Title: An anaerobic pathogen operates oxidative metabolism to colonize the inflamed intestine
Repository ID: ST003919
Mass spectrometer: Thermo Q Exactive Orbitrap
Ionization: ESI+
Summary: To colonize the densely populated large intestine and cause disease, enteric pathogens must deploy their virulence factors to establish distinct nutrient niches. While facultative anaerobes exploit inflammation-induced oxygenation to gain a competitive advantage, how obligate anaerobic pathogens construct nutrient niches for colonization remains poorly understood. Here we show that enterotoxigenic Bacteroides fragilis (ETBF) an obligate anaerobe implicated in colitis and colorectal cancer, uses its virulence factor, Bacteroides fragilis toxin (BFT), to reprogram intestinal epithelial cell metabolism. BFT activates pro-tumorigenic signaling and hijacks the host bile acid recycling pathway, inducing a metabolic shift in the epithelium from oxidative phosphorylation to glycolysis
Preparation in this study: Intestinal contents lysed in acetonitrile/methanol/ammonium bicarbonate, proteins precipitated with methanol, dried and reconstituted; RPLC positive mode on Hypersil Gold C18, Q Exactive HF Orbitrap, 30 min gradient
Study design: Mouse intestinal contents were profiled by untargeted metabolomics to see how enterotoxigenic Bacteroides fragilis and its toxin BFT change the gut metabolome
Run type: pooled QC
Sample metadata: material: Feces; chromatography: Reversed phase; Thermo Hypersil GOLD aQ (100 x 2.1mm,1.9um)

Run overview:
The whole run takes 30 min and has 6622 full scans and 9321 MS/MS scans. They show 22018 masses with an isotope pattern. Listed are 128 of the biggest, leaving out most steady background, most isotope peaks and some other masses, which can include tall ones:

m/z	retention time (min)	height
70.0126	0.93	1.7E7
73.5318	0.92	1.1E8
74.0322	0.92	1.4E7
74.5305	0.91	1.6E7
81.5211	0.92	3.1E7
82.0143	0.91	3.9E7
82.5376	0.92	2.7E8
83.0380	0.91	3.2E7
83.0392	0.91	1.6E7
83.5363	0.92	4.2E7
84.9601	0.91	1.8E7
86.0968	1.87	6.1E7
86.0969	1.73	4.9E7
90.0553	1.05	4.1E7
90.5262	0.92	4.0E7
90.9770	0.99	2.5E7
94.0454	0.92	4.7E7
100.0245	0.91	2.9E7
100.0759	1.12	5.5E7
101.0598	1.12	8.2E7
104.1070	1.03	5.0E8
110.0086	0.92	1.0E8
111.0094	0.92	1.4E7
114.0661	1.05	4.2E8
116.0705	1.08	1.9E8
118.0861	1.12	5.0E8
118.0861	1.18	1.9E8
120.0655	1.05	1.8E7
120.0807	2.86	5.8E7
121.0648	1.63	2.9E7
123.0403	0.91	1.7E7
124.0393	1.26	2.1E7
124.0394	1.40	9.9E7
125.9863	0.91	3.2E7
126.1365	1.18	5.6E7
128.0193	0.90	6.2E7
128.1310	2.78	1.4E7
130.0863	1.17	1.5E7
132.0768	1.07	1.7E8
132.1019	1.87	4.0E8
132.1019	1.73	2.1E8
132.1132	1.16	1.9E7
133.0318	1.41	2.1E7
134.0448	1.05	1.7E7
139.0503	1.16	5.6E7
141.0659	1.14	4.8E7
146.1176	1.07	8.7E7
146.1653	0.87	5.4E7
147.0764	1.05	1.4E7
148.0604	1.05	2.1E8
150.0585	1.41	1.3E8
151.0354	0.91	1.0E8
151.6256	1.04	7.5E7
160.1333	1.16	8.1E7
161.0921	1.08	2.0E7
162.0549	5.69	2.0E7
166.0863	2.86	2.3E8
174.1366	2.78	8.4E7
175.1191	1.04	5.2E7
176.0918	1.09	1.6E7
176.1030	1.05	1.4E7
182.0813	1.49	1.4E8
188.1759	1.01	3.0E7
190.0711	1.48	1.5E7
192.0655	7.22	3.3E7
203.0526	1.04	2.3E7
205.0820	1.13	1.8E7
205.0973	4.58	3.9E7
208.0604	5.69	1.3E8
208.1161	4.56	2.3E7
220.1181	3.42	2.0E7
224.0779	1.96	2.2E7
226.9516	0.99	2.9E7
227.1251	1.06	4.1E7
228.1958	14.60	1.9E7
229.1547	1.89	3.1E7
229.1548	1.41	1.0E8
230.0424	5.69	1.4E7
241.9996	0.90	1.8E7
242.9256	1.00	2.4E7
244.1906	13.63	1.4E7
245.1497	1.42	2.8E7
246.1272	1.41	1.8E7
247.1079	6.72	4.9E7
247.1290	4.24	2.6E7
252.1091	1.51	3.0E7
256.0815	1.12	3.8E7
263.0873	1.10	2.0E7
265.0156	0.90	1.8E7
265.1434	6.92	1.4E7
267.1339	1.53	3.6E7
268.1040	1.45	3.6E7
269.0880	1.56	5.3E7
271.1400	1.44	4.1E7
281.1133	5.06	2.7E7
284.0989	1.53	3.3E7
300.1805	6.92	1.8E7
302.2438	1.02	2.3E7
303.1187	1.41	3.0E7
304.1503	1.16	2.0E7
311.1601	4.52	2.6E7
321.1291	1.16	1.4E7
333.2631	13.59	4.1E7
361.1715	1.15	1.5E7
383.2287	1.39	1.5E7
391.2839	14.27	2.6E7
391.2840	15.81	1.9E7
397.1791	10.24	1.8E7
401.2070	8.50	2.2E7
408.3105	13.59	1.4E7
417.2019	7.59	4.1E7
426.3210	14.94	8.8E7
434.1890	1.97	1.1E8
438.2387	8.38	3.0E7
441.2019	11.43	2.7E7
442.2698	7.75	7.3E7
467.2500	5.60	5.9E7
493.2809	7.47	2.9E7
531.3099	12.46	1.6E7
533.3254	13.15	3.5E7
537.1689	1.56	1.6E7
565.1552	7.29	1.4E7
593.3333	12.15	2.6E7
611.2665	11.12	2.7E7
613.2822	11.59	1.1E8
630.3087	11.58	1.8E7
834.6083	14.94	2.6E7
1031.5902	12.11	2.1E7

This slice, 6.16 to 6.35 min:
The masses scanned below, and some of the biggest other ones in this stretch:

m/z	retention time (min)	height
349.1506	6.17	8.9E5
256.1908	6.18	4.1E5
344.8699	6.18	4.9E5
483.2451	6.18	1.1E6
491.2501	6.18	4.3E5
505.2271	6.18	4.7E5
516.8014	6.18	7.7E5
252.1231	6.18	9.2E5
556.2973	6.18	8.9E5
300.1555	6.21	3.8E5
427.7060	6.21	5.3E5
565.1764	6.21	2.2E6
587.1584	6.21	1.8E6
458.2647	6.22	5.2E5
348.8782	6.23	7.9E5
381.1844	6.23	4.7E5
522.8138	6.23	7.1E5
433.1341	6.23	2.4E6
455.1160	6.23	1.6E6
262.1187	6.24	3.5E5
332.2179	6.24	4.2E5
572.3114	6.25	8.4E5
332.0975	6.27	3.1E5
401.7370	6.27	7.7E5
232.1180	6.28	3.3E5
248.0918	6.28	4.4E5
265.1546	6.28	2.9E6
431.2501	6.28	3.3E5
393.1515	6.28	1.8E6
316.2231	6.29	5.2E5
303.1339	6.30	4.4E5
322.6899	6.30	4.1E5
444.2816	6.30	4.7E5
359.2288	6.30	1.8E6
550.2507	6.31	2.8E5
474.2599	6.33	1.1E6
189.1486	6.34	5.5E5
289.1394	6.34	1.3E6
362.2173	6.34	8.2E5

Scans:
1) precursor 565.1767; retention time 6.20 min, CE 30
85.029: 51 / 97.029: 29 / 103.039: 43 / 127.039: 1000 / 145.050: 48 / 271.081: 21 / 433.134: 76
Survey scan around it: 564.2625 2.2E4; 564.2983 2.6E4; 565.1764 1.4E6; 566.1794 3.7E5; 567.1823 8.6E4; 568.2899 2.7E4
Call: Ion formula C23H33O16+; adduct and structure open. Estimated probability 1.00.
Annotated peaks: m/z 433.134 C18H25O12+ loss of C5H8O4; m/z 145.050 C6H9O4+; m/z 127.039 C6H7O3+; m/z 103.039 C4H7O3+; m/z 85.029 C4H5O2+

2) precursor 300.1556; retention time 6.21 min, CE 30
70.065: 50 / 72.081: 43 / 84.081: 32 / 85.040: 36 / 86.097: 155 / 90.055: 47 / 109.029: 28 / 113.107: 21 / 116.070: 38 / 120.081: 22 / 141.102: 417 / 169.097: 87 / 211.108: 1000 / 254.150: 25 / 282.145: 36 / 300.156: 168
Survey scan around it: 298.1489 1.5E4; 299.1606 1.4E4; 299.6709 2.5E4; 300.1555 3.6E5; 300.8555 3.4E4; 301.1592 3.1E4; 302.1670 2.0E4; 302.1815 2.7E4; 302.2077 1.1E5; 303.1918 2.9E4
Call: C13H22N3O5+; most likely C13H21N3O5 as [M+H]+. No structure assigned. Estimated probability 0.85. Class: Carboxylic acids and derivatives.
Annotated peaks: m/z 300.156 precursor; m/z 211.108 C10H15N2O3+ loss of C3H7NO2; m/z 169.097 C8H13N2O2+ loss of C5H9NO3; m/z 141.102 C7H13N2O+ loss of C6H9NO4; m/z 90.055 C3H8NO2+; m/z 86.097 C5H12N+; m/z 72.081 C4H10N+; m/z 70.065 C4H8N+

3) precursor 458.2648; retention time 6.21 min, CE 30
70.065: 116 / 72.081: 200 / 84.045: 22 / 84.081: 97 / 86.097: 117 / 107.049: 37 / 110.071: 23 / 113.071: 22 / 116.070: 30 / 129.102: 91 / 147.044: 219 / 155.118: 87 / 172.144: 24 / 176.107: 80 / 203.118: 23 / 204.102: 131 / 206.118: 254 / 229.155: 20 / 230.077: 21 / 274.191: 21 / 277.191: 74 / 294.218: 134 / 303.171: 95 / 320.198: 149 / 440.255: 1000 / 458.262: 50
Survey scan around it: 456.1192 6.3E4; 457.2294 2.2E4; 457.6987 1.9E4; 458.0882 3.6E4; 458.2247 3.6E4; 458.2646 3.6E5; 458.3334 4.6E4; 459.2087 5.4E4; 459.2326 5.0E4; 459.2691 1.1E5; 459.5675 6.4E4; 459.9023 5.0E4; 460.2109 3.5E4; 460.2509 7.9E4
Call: C25H36N3O5+; most likely C25H35N3O5 as [M+H]+. No structure assigned. Estimated probability 0.93.
Annotated peaks: m/z 458.262 precursor; m/z 440.255 C25H34N3O4+ loss of H2O; m/z 320.198 C17H26N3O3+ loss of C8H10O2; m/z 303.171 C17H23N2O3+ loss of C8H13NO2; m/z 294.218 C16H28N3O2+ loss of C9H8O3; m/z 277.191 C16H25N2O2+ loss of C9H11NO3; m/z 206.118 C12H16NO2+; m/z 204.102 C12H14NO2+; m/z 176.107 C11H14NO+; m/z 155.118 C8H15N2O+; m/z 147.044 C9H7O2+; m/z 129.102 C6H13N2O+; m/z 86.097 C5H12N+; m/z 84.081 C5H10N+; m/z 72.081 C4H10N+; m/z 70.065 C4H8N+

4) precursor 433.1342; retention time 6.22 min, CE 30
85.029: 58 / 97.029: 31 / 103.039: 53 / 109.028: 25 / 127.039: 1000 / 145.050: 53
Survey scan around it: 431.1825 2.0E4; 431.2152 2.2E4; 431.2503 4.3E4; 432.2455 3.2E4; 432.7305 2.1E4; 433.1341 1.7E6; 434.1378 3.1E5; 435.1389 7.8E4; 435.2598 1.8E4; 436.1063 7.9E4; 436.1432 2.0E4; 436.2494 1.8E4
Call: C18H25O12+; most likely C18H24O12 as [M+H]+. No structure assigned. Estimated probability 0.97. Class: Saccharolipids.
Annotated peaks: m/z 145.050 C6H9O4+; m/z 127.039 C6H7O3+; m/z 103.039 C4H7O3+; m/z 85.029 C4H5O2+

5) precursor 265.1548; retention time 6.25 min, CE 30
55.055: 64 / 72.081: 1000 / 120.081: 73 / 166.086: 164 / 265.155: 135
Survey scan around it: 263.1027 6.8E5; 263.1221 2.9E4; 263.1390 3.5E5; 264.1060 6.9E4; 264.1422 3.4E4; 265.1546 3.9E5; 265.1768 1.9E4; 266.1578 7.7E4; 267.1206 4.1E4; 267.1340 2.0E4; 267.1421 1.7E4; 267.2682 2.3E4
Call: Level 2: Valylphenylalanine | C14H20N2O3 | [M+H]+ | c1(CC(NC(=O)C(N)C(C)C)C(=O)O)ccccc1. Compound class: Organic acids and derivatives > Carboxylic acids and derivatives.
Annotated peaks: m/z 265.155 precursor; m/z 166.086 C9H12NO2+ (piece *NC(Cc1ccccc1)C(=O)O); m/z 120.081 C8H10N+ phenylalanine immonium; m/z 72.081 C4H10N+ valine immonium; m/z 55.055 C4H7+

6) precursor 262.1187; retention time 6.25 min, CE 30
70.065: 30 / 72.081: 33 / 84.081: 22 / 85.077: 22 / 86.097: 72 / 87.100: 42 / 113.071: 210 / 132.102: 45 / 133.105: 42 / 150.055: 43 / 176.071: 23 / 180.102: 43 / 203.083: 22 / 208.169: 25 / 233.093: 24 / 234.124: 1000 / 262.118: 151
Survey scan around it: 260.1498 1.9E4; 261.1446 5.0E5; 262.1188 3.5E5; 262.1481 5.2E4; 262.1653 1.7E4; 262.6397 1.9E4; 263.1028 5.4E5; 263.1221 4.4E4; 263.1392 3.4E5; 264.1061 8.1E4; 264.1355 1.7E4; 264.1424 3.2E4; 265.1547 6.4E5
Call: C13H16N3O3+; most likely C13H15N3O3 as [M+H]+. No structure assigned. Estimated probability 0.96. Class: Azolidines.
Annotated peaks: m/z 262.118 precursor; m/z 234.124 C12H16N3O2+ loss of CO; m/z 180.102 C10H14NO2+ loss of C3H2N2O; m/z 150.055 C8H8NO2+ loss of C5H8N2O; m/z 113.071 C5H9N2O+ loss of C8H7NO2; m/z 86.097 C5H12N+ loss of C8H4N2O3

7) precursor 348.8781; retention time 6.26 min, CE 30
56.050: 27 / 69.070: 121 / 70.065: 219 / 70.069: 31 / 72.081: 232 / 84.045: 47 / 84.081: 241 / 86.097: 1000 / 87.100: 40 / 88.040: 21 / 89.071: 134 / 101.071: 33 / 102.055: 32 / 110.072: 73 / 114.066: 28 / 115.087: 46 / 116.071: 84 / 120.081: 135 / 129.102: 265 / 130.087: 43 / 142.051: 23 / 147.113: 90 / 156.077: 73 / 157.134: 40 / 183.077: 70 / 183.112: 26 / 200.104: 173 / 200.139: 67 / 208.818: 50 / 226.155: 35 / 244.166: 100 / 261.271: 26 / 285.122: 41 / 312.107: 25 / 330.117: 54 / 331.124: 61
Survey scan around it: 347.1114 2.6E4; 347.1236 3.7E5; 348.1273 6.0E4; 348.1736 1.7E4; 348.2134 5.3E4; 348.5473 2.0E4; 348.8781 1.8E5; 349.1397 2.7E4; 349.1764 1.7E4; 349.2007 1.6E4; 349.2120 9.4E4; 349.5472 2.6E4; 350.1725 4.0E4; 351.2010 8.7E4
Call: Small ions: 147.113 C6H15N2O2+, 129.102 C6H13N2O+, 120.081 C8H10N+, 116.071 C5H10NO2+, 110.072 C5H8N3+, 89.071 C3H9N2O+, 86.097 C5H12N+, 84.081 C5H10N+, 72.081 C4H10N+, 70.065 C4H8N+, 69.070 C5H9+.

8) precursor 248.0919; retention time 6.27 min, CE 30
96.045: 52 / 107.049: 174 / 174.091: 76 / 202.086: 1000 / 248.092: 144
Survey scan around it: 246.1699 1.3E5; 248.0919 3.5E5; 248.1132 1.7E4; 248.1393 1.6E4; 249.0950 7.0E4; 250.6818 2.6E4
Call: Ion formula probably C13H14NO4+. Estimated probability 0.78.
Annotated peaks: m/z 248.092 precursor; m/z 202.086 C12H12NO2+ loss of CH2O2; m/z 174.091 C11H12NO+ loss of C2H2O3; m/z 107.049 C7H7O+ loss of C6H7NO3; m/z 96.045 C5H6NO+ loss of C8H8O3

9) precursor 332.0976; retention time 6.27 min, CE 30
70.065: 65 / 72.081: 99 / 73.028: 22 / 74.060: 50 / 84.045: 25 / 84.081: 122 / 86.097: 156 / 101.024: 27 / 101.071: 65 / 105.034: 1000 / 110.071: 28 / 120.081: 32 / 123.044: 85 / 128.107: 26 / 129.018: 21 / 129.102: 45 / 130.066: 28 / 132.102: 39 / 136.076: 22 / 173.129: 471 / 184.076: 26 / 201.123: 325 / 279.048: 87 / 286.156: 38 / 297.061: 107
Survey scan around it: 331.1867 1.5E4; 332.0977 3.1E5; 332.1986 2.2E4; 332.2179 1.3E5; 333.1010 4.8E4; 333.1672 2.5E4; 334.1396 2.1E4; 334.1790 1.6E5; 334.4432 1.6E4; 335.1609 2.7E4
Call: Losses from the precursor: H2O + NH3 to 297.061. Small ions: 123.044 C7H7O2+, 101.071 C4H9N2O+, 86.097 C5H12N+, 84.081 C5H10N+, 72.081 C4H10N+, 70.065 C4H8N+.

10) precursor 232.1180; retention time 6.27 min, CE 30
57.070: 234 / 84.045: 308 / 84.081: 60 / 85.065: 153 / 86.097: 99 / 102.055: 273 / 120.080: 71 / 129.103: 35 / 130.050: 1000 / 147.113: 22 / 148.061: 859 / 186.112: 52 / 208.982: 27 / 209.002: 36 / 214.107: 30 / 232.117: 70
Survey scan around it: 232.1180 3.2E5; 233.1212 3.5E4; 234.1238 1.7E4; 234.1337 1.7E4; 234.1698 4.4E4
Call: C10H18NO5+; most likely C10H17NO5 as [M+H]+. No structure assigned. Estimated probability 0.99. Class: Carboxylic acids and derivatives.
Annotated peaks: m/z 232.117 precursor; m/z 186.112 C9H16NO3+ loss of CH2O2; m/z 148.061 C5H10NO4+ loss of C5H8O; m/z 130.050 C5H8NO3+ loss of C5H10O2; m/z 120.080 C8H10N+; m/z 102.055 C4H8NO2+ loss of C6H10O3; m/z 86.097 C5H12N+ loss of C5H6O5; m/z 85.065 C5H9O+ loss of C5H9NO4; m/z 84.081 C5H10N+ loss of C5H8O5; m/z 84.045 C4H6NO+ loss of C6H12O4; m/z 57.070 C4H9+ loss of C6H9NO5
Structure candidates for C10H17NO5 [M+H]+, most likely first: CC(C)CC(=O)NC(CCC(=O)O)C(=O)O: 0.32; Glu-C5:0, CCCCC(=O)NC(CCC(=O)O)C(=O)O (in silico): 0.03; not listed: 0.65

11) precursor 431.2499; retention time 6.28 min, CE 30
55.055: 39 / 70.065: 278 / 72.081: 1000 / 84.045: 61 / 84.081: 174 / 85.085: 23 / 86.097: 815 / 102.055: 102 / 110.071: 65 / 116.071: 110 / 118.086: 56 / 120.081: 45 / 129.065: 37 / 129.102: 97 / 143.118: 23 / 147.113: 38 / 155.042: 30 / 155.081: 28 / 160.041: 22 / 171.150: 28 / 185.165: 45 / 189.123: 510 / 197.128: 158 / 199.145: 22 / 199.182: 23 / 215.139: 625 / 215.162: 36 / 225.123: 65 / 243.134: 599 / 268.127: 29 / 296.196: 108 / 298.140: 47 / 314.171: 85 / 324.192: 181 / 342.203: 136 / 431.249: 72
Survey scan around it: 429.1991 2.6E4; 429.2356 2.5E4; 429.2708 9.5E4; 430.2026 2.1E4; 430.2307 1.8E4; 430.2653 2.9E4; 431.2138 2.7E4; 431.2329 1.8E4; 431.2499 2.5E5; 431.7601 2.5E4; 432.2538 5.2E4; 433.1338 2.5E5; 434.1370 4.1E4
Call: [M+H]+ of C19H34N4O7; a weak lead is CCC(C)C(N)C(=O)NC(C)C(=O)NC(C(=O)NC(CCC(=O)O)C(=O)O)C(C)C or something close to it. Estimated probability 0.51.
Annotated peaks: m/z 431.249 precursor; m/z 342.203 C16H28N3O5+ loss of C3H7NO2; m/z 324.192 C16H26N3O4+ loss of C3H9NO3; m/z 314.171 C14H24N3O5+ loss of C5H11NO2; m/z 298.140 C13H20N3O5+ loss of C6H15NO2; m/z 243.134 C11H19N2O4+ loss of C8H16N2O3; m/z 225.123 C11H17N2O3+; m/z 215.139 C10H19N2O3+; m/z 197.128 C10H17N2O2+; m/z 189.123 C8H17N2O3+; m/z 185.165 C10H21N2O+; m/z 129.102 C6H13N2O+; m/z 120.081 C8H10N+; m/z 118.086 C5H12NO2+; m/z 116.071 C5H10NO2+; m/z 110.071 C5H8N3+; m/z 102.055 C4H8NO2+; m/z 86.097 C5H12N+; m/z 84.081 C5H10N+; m/z 84.045 C4H6NO+; m/z 72.081 C4H10N+; m/z 70.065 C4H8N+

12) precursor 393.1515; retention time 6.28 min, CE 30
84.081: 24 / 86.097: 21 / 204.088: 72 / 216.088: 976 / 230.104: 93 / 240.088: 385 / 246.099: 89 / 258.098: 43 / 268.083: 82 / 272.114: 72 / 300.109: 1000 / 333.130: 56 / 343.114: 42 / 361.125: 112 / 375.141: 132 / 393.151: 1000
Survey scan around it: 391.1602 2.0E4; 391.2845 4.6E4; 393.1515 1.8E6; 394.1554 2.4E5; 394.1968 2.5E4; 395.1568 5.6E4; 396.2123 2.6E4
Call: Tentatively COC(=O)NC(C(=O)OC)C(O)Cc1c(C)nc2n(C)c3nc[nH]c3c(=O)n12 (C16H20N6O6, [M+H]+). Estimated probability 0.67. Class: Carboxylic acids and derivatives.
Annotated peaks: m/z 393.151 precursor; m/z 375.141 C16H19N6O5+ loss of H2O; m/z 361.125 C15H17N6O5+ loss of CH4O; m/z 343.114 C15H15N6O4+; m/z 333.130 C14H17N6O4+ loss of C2H4O2; m/z 300.109 C14H14N5O3+ loss of C2H7NO3; m/z 272.114 C13H14N5O2+ loss of C3H7NO4; m/z 246.099 C11H12N5O2+ loss of C5H9NO4; m/z 240.088 C12H10N5O+ loss of C4H11NO5; m/z 230.104 C11H12N5O+ loss of C5H9NO5; m/z 216.088 C10H10N5O+ loss of C6H11NO5; m/z 204.088 C9H10N5O+ loss of C7H11NO5
Structure candidates for C16H20N6O6 [M+H]+, most likely first: COC(=O)NC(C(=O)OC)C(O)Cc1c(C)nc2n(C)c3nc[nH]c3c(=O)n12: 0.67; COC(=O)NC(CC(O)c1c(C)nc2n(C)c3nc[nH]c3c(=O)n12)C(=O)OC (in silico): 0.03; not listed: 0.30

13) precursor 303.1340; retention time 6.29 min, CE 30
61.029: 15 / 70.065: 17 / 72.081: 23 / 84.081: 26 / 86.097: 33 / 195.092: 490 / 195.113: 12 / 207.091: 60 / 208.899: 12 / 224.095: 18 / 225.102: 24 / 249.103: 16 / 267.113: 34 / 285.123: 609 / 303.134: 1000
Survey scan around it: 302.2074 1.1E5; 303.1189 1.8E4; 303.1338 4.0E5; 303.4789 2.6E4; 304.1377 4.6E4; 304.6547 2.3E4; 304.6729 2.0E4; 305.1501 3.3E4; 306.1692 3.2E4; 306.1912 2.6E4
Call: Tentatively Aspergillspin B, OCC(O)C(O)CC(O)c1nccc2c1[nH]c1ccccc12 (C16H18N2O4, [M+H]+). Estimated probability 0.67.
Annotated peaks: m/z 303.134 precursor; m/z 285.123 C16H17N2O3+ loss of H2O; m/z 267.113 C16H15N2O2+ loss of 2 H2O; m/z 207.091 C14H11N2+; m/z 195.092 C13H11N2+ loss of C3H8O4; m/z 86.097 C5H12N+; m/z 84.081 C5H10N+
Structure candidates for C16H18N2O4 [M+H]+, most likely first: Aspergillspin B, OCC(O)C(O)CC(O)c1nccc2c1[nH]c1ccccc12: 0.67; not listed: 0.33

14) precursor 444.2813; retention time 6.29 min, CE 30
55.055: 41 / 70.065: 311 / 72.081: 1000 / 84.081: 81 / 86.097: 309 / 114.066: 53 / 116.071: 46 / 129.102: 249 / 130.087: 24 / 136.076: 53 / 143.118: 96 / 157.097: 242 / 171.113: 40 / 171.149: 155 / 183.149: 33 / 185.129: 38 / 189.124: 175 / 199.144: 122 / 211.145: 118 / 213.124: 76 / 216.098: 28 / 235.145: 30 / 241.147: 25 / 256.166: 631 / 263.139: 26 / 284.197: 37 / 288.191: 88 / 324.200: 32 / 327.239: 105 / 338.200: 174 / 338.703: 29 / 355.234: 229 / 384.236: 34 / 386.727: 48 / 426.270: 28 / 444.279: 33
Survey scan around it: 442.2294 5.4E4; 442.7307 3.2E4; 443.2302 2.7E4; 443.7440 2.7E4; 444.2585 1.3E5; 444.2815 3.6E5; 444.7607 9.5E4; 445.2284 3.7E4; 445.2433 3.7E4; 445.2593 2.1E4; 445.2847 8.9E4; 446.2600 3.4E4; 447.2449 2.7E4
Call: C20H38N5O6+; most likely C20H37N5O6 as [M+H]+. No structure assigned. Estimated probability 0.95. Class: Carboxylic acids and derivatives.
Annotated peaks: m/z 444.279 precursor; m/z 355.234 C17H31N4O4+ loss of C3H7NO2; m/z 327.239 C16H31N4O3+ loss of C4H7NO3; m/z 288.191 C13H26N3O4+ loss of C7H12N2O2; m/z 256.166 C12H22N3O3+ loss of C8H16N2O3; m/z 213.124 C10H17N2O3+; m/z 211.145 C11H19N2O2+; m/z 199.144 C10H19N2O2+; m/z 189.124 C8H17N2O3+; m/z 171.149 C9H19N2O+; m/z 171.113 C8H15N2O2+; m/z 157.097 C7H13N2O2+; m/z 143.118 C7H15N2O+; m/z 136.076 C8H10NO+; m/z 129.102 C6H13N2O+; m/z 116.071 C5H10NO2+; m/z 114.066 C4H8N3O+; m/z 86.097 C5H12N+; m/z 84.081 C5H10N+; m/z 72.081 C4H10N+; m/z 70.065 C4H8N+; m/z 55.055 C4H7+
Structure candidates for C20H37N5O6 [M+H]+, most likely first: CC(NC(=O)C(NC(=O)C(NC(=O)C(NC(=O)CN)C(C)C)C(C)C)C(C)C)C(=O)O (in silico): 0.12; CC(NC(=O)C(NC(=O)C(NC(=O)CN)C(C)C)C(C)C)C(=O)NC(C(=O)O)C(C)C (in silico): 0.03; not listed: 0.85

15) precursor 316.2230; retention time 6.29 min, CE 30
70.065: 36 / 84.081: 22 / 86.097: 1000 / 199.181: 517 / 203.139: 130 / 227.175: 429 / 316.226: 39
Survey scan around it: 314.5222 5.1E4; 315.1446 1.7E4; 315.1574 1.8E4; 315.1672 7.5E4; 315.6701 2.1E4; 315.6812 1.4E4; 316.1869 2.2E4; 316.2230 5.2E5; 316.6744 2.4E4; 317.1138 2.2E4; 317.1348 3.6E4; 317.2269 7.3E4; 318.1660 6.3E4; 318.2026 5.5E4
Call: C15H30N3O4+; most likely C15H29N3O4 as [M+H]+. No structure assigned. Estimated probability 1.00. Class: Polypeptides.
Annotated peaks: m/z 316.226 precursor; m/z 227.175 C12H23N2O2+ loss of C3H7NO2; m/z 203.139 C9H19N2O3+ loss of C6H11NO; m/z 199.181 C11H23N2O+ loss of C4H7NO3; m/z 86.097 C5H12N+
Structure candidates for C15H29N3O4 [M+H]+, most likely first: Ile-Ile-Ala, CCC(C)C(N)C(=O)NC(C(=O)NC(C)C(=O)O)C(C)CC: 0.05; Leu-Leu-Ala, CC(C)CC(N)C(=O)NC(CC(C)C)C(=O)NC(C)C(=O)O: 0.05; Ile-Leu-Ala, CCC(C)C(N)C(=O)NC(CC(C)C)C(=O)NC(C)C(=O)O: 0.05; Leu-Ile-Ala, CCC(C)C(NC(=O)C(N)CC(C)C)C(=O)NC(C)C(=O)O: 0.05; not listed: 0.80

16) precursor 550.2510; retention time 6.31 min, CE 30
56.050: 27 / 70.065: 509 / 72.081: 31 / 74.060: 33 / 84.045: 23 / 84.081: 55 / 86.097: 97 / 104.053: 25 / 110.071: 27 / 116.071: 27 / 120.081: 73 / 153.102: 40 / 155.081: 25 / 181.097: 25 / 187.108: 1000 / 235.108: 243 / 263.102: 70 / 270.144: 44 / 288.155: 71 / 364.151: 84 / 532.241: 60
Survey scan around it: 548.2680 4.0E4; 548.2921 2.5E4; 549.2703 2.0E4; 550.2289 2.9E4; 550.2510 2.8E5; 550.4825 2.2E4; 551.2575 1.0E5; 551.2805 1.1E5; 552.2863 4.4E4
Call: C25H36N5O9+; most likely C25H35N5O9 as [M+H]+. No structure assigned. Estimated probability 0.93. Class: Polypeptides.
Annotated peaks: m/z 532.241 C25H34N5O8+ loss of H2O; m/z 364.151 C17H22N3O6+ loss of C8H14N2O3; m/z 288.155 C12H22N3O5+; m/z 270.144 C12H20N3O4+; m/z 263.102 C13H15N2O4+; m/z 235.108 C12H15N2O3+; m/z 187.108 C8H15N2O3+; m/z 153.102 C8H13N2O+; m/z 120.081 C8H10N+; m/z 86.097 C5H12N+; m/z 84.081 C5H10N+; m/z 70.065 C4H8N+
Structure candidates for C25H35N5O9 [M+H]+, most likely first: CC(NC(=O)C1CCCN1C(=O)C(NC(=O)C(Cc1ccccc1)NC(=O)C(N)CC(=O)O)C(C)O)C(=O)O (in silico): 0.19; not listed: 0.81

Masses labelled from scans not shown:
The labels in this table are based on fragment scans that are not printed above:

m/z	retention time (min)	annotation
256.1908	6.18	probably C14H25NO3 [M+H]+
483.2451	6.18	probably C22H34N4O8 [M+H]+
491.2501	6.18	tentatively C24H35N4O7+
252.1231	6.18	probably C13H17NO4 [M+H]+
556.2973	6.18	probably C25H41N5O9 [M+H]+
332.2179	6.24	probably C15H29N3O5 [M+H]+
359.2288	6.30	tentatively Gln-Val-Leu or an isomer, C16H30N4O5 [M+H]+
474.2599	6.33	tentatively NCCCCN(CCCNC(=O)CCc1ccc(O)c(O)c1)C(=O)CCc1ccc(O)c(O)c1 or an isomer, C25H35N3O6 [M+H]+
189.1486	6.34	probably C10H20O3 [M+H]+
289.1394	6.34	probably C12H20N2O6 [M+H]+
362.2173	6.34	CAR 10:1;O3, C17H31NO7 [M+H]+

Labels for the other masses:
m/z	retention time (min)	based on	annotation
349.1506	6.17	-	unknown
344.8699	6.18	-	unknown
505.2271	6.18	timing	probably [M+Na]+ of the molecule that gives 483.2451 (C22H34N4O8)
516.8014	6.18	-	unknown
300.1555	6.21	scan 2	probably C13H21N3O5 [M+H]+
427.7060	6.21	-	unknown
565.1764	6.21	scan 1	C23H33O16+
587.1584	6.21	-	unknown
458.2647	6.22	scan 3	probably C25H35N3O5 [M+H]+
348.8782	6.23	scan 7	unknown
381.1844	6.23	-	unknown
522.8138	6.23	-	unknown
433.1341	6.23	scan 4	probably C18H24O12 [M+H]+
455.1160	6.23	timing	probably [M+Na]+ of the molecule that gives 433.1341 (C18H24O12)
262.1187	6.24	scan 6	probably C13H15N3O3 [M+H]+
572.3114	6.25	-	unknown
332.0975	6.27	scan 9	unknown
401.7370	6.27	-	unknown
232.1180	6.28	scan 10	probably C10H17NO5 [M+H]+
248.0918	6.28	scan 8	tentatively C13H14NO4+
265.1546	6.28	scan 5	putatively Valylphenylalanine, C14H20N2O3 [M+H]+
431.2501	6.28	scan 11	tentatively CCC(C)C(N)C(=O)NC(C)C(=O)NC(C(=O)NC(CCC(=O)O)C(=O)O)C(C)C or an isomer, C19H34N4O7 [M+H]+
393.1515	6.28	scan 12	tentatively COC(=O)NC(C(=O)OC)C(O)Cc1c(C)nc2n(C)c3nc[nH]c3c(=O)n12, C16H20N6O6 [M+H]+
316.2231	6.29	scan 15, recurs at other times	probably C15H29N3O4 [M+H]+ (perhaps background, or a peak's tail)
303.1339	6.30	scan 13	tentatively Aspergillspin B, C16H18N2O4 [M+H]+
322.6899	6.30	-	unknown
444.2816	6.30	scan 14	probably C20H37N5O6 [M+H]+
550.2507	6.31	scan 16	probably C25H35N5O9 [M+H]+

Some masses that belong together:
- At 6.18 min, 2 masses probably come from one molecule, C22H34N4O8: 483.2451 [M+H]+ and 505.2271 [M+Na]+.
- At 6.23 min, 2 masses probably come from one molecule, C18H24O12: 433.1341 [M+H]+ and 455.1160 [M+Na]+.